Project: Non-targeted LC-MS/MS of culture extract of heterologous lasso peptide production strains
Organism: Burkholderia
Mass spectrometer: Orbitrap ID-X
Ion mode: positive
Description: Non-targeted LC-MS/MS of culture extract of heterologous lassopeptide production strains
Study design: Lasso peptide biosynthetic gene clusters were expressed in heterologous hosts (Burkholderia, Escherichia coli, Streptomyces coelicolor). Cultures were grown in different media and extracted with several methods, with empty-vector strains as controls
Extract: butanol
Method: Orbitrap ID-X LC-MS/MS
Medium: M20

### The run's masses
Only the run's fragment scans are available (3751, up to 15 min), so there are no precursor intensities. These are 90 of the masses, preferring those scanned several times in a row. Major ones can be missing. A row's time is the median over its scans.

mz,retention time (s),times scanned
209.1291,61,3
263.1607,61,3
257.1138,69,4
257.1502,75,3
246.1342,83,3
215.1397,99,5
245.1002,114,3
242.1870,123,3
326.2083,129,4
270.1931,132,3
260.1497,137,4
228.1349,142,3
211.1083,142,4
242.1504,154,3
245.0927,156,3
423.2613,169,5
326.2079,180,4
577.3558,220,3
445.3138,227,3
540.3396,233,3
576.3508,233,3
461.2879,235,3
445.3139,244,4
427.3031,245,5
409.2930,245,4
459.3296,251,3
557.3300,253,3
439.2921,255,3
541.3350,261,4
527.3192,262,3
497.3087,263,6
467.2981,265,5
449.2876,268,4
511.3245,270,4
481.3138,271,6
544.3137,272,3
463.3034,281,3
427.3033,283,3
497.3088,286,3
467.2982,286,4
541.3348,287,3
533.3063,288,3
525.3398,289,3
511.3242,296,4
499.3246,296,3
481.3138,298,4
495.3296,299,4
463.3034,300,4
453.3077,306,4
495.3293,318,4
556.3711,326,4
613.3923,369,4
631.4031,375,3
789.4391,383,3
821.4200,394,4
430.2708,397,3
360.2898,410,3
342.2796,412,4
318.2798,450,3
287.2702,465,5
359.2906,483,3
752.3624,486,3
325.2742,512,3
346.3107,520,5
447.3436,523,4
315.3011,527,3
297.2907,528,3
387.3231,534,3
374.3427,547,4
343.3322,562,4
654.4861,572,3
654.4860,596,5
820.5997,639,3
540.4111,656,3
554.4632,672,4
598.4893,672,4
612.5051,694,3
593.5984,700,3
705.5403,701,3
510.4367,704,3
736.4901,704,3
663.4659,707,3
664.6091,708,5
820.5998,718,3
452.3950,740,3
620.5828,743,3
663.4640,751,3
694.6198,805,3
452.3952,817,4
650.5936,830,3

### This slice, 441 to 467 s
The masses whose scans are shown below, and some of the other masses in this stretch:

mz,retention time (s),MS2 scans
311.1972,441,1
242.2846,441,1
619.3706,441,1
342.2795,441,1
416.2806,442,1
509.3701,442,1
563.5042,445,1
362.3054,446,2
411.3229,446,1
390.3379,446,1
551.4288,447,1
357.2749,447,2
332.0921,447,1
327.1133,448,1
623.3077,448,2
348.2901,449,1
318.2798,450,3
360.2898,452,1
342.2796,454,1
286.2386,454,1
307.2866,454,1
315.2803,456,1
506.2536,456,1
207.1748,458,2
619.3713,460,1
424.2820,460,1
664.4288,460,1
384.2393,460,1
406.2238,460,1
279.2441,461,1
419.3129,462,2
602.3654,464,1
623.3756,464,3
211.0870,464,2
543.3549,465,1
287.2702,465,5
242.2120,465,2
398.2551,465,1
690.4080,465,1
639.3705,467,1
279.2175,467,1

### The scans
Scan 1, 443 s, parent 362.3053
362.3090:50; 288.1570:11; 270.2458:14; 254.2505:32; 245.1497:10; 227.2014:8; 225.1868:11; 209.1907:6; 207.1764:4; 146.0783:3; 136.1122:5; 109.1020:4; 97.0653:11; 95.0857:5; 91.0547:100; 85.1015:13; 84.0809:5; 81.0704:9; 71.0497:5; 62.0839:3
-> Fragments with one fitting formula: 136.1122 C9H14N+, 97.0653 C6H9O+, 95.0857 C7H11+, 91.0547 C7H7+, 85.1015 C6H13+, 81.0704 C6H9+. Commonly read as 91.0547 (benzyl or tropylium), though other structures fit. No confident formula. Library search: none.

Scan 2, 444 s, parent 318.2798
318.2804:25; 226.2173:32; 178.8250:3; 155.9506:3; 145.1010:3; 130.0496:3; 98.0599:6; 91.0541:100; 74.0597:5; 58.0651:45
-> Composition C21H36NO+; not identified further. (p = 1.00).
Fragment ions:
- m/z 58.0651 C3H8N+
- m/z 74.0597 C3H8NO+
- m/z 91.0541 C7H7+
- m/z 98.0599 C5H8NO+
- m/z 226.2173 C14H28NO+
- m/z 318.2804 precursor

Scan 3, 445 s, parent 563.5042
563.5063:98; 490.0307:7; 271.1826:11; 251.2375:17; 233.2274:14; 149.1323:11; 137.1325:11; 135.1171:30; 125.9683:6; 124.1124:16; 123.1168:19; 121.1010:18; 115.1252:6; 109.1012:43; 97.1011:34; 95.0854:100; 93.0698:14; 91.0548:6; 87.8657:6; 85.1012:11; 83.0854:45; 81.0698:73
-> Ion C36H67O4+, likely [M+H-H2O]+ of C36H68O5; structure open. (p = 0.91). Class: Glycerolipids.
Fragment ions:
- m/z 81.0698 C6H9+
- m/z 83.0854 C6H11+
- m/z 85.1012 C6H13+
- m/z 91.0548 C7H7+
- m/z 93.0698 C7H9+
- m/z 95.0854 C7H11+
- m/z 97.1011 C7H13+
- m/z 109.1012 C8H13+
- m/z 121.1010 C9H13+
- m/z 123.1168 C9H15+
- m/z 135.1171 C10H15+
- m/z 137.1325 C10H17+
- m/z 149.1323 C11H17+
- m/z 233.2274 C17H29+
- m/z 251.2375 C17H31O+
- m/z 563.5063 precursor

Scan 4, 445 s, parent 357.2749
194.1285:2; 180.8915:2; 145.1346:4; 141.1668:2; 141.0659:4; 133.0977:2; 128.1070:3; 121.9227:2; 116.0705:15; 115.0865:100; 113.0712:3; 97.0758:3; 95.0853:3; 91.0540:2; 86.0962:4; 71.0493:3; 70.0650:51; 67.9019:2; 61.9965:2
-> Ion C19H37N2O4+, likely [M+H]+ of C19H36N2O4; structure open. (p = 0.89). Class: Carboxylic acids and derivatives.
Fragment ions:
- m/z 70.0650 C4H8N+
- m/z 115.0865 C5H11N2O+
- m/z 116.0705 C5H10NO2+

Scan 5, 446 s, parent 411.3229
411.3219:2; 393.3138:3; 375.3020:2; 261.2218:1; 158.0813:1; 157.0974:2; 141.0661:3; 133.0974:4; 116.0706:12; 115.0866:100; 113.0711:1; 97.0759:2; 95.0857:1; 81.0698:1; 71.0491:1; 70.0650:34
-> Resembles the [M+H]+ spectrum of FA 16:1 amide of ornithine (m/z 369.3112); the precursor differs by +C2H2O. (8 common, 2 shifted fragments) Likely C23H42N2O4, observed as [M+H]+.
Fragment ions:
- m/z 70.0650 C4H8N+
- m/z 71.0491 C4H7O+
- m/z 81.0698 C6H9+
- m/z 95.0857 C7H11+
- m/z 97.0759 C5H9N2+
- m/z 115.0866 C5H11N2O+
- m/z 116.0706 C5H10NO2+
- m/z 133.0974 C5H13N2O2+
- m/z 157.0974 C7H13N2O2+
- m/z 158.0813 C7H12NO3+
- m/z 375.3020 C23H39N2O2+
- m/z 411.3219 precursor

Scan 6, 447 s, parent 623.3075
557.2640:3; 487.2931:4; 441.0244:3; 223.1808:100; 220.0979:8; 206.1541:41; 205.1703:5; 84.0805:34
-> Ion C33H43N4O8+, likely [M+H]+ of C33H42N4O8; structure open. (p = 0.85). Class: Benzene and substituted derivatives.
Fragment ions:
- m/z 84.0805 C5H10N+
- m/z 205.1703 C13H21N2+
- m/z 206.1541 C13H20NO+
- m/z 220.0979 C12H14NO3+
- m/z 223.1808 C13H23N2O+

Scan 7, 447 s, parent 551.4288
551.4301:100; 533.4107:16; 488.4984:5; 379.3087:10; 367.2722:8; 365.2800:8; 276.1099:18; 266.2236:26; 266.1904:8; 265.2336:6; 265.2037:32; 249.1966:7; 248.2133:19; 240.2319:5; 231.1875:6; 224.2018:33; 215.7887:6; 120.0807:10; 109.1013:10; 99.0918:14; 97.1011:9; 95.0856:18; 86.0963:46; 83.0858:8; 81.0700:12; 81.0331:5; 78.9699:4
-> Fragments with one fitting formula: 120.0807 C8H10N+, 109.1013 C8H13+, 99.0918 C5H11N2+, 97.1011 C7H13+, 95.0856 C7H11+, 86.0963 C5H12N+, 83.0858 C6H11+, 81.0700 C6H9+. Commonly read as 120.0807 (phenylalanine immonium), 86.0963 (leucine or isoleucine immonium), though other structures fit. No confident formula. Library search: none.

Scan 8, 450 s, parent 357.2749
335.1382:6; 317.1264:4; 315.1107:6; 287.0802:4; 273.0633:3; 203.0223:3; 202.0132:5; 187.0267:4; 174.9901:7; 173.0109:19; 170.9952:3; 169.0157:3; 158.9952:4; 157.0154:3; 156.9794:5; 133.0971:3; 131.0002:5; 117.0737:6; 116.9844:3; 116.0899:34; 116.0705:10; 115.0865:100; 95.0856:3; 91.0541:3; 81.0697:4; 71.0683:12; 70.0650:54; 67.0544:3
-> Ion C19H37N2O4+, likely [M+H]+ of C19H36N2O4; structure open. A better scan would help confirm this. (p = 0.84).
Fragment ions:
- m/z 70.0650 C4H8N+
- m/z 81.0697 C6H9+
- m/z 115.0865 C5H11N2O+
- m/z 116.0705 C5H10NO2+

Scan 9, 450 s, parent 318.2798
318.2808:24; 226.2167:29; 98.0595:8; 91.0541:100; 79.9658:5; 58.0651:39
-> Composition C21H36NO+; not identified further. (p = 1.00). Class: Benzene and substituted derivatives.
Fragment ions:
- m/z 58.0651 C3H8N+
- m/z 91.0541 C7H7+
- m/z 98.0595 C5H8NO+
- m/z 226.2167 C14H28NO+
- m/z 318.2808 precursor

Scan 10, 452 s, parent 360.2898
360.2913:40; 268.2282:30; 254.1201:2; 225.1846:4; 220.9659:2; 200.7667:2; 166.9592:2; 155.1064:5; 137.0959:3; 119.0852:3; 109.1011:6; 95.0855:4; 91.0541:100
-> Composition C23H38NO2+; not identified further. (p = 1.00). Class: Benzene and substituted derivatives.
Fragment ions:
- m/z 91.0541 C7H7+
- m/z 95.0855 C7H11+
- m/z 109.1011 C8H13+
- m/z 155.1064 C9H15O2+
- m/z 268.2282 C16H30NO2+
- m/z 360.2913 precursor

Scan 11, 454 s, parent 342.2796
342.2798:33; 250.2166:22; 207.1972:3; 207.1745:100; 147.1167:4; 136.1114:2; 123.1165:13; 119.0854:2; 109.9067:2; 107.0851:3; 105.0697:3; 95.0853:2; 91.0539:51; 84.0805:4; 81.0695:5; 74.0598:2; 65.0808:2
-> Composition C23H36NO+; not identified further. (p = 0.98).
Fragment ions:
- m/z 81.0695 C6H9+
- m/z 91.0539 C7H7+
- m/z 123.1165 C9H15+
- m/z 207.1745 C14H23O+
- m/z 250.2166 C16H28NO+
- m/z 342.2798 precursor

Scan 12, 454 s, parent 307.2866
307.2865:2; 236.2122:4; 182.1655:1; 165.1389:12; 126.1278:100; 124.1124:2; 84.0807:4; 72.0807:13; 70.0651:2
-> Ion C18H35N4+, likely [M+H]+ of C18H34N4; structure open. (p = 0.73).
Fragment ions:
- m/z 72.0807 C4H10N+
- m/z 84.0807 C5H10N+
- m/z 126.1278 C8H16N+
- m/z 165.1389 C10H17N2+
- m/z 307.2865 precursor

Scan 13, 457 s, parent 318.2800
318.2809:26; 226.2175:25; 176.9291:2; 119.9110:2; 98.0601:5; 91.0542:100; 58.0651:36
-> Composition C21H36NO+; not identified further. (p = 1.00). Class: Benzene and substituted derivatives.
Fragment ions:
- m/z 58.0651 C3H8N+
- m/z 91.0542 C7H7+
- m/z 98.0601 C5H8NO+
- m/z 226.2175 C14H28NO+
- m/z 318.2809 precursor

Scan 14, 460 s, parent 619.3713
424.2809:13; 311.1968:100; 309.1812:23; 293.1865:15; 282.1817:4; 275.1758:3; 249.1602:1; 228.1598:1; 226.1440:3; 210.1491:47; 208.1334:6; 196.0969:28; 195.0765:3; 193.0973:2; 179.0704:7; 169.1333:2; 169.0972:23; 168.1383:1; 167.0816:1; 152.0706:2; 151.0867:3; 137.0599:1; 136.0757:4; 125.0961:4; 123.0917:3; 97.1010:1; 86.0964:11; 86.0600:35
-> Best ion formula, uncertain: C32H51N4O8+. (p = 0.65).
Fragment ions:
- m/z 86.0600 C4H8NO+
- m/z 86.0964 C5H12N+
- m/z 125.0961 C8H13O+
- m/z 136.0757 C8H10NO+
- m/z 169.0972 C8H13N2O2+
- m/z 179.0704 C10H11O3+
- m/z 196.0969 C10H14NO3+
- m/z 208.1334 C12H18NO2+
- m/z 210.1491 C12H20NO2+
- m/z 282.1817 C14H24N3O3+
- m/z 293.1865 C16H25N2O3+
- m/z 309.1812 C16H25N2O4+
- m/z 311.1968 C16H27N2O4+
- m/z 424.2809 C22H38N3O5+

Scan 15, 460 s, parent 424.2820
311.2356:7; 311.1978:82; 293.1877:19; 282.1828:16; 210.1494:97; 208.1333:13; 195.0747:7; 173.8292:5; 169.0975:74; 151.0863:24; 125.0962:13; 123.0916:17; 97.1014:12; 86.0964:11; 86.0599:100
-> Best ion formula, uncertain: C22H38N3O5+. (p = 0.81).
Fragment ions:
- m/z 86.0599 C4H8NO+
- m/z 86.0964 C5H12N+
- m/z 97.1014 C7H13+
- m/z 123.0916 C7H11N2+
- m/z 125.0962 C8H13O+
- m/z 151.0863 C8H11N2O+
- m/z 169.0975 C8H13N2O2+
- m/z 208.1333 C12H18NO2+
- m/z 210.1494 C12H20NO2+
- m/z 282.1828 C16H26O4+•
- m/z 293.1877 C19H23N3+•
- m/z 311.1978 C16H27N2O4+

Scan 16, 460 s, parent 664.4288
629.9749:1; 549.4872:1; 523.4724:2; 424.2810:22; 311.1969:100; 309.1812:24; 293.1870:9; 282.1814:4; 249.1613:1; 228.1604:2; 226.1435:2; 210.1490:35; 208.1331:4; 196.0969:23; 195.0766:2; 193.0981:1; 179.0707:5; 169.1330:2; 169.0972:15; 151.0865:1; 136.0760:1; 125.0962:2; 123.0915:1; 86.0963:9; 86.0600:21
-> Fragments with one fitting formula: 169.0972 C8H13N2O2+, 86.0963 C5H12N+, 86.0600 C4H8NO+. Candidate ion formulas, none certain: C34H58N5O8+ 0.13. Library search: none.

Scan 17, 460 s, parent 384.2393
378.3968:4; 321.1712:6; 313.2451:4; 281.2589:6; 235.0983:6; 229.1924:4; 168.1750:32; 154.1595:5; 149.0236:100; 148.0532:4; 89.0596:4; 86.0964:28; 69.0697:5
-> Best ion formula, uncertain: C20H34NO6+. (p = 0.64).
Fragment ions:
- m/z 69.0697 C5H9+
- m/z 149.0236 C8H5O3+
- m/z 154.1595 C10H20N+
- m/z 168.1750 C11H22N+
- m/z 321.1712 C18H25O5+

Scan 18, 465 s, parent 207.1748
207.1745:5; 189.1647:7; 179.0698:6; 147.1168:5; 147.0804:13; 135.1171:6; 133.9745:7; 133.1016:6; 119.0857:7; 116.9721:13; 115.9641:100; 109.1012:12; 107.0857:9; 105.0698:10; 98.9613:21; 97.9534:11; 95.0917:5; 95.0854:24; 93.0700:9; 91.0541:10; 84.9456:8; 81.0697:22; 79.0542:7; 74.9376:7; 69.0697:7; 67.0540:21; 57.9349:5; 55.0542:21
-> Ion C14H23O+, likely [M+H]+ of C14H22O; structure open. Much of the strong signal is not assigned to this ion.

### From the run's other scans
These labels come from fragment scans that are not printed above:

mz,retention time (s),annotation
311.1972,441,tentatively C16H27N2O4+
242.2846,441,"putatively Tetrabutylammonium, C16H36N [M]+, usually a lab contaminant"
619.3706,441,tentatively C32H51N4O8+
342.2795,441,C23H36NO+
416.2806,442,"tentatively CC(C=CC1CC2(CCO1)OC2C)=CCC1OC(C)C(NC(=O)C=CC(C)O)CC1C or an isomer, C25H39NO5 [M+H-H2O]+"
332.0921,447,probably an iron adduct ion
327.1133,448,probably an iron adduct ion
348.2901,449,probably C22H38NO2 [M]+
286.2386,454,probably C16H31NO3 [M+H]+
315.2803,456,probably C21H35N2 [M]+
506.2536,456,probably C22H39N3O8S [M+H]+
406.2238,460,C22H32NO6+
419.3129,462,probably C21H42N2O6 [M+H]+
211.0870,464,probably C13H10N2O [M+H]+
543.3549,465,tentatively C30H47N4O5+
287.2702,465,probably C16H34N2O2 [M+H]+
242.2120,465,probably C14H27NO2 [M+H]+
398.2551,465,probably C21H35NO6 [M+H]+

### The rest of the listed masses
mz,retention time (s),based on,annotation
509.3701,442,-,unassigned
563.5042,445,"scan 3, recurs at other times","probably C36H68O5 [M+H-H2O]+ (perhaps background, or a peak's tail)"
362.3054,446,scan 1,unassigned
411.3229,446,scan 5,probably C23H42N2O4 [M+H]+
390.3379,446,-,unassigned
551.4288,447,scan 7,unassigned
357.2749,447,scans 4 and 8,probably C19H36N2O4 [M+H]+
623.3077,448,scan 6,probably C33H42N4O8 [M+H]+
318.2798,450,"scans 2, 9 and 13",C21H36NO+
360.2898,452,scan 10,C23H38NO2+
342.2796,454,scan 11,C23H36NO+
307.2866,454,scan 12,probably C18H34N4 [M+H]+
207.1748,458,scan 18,probably C14H22O [M+H]+ (the spectrum may be mixed)
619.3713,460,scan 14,tentatively C32H51N4O8+
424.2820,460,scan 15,tentatively C22H38N3O5+
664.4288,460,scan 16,unassigned
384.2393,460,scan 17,tentatively C20H34NO6+
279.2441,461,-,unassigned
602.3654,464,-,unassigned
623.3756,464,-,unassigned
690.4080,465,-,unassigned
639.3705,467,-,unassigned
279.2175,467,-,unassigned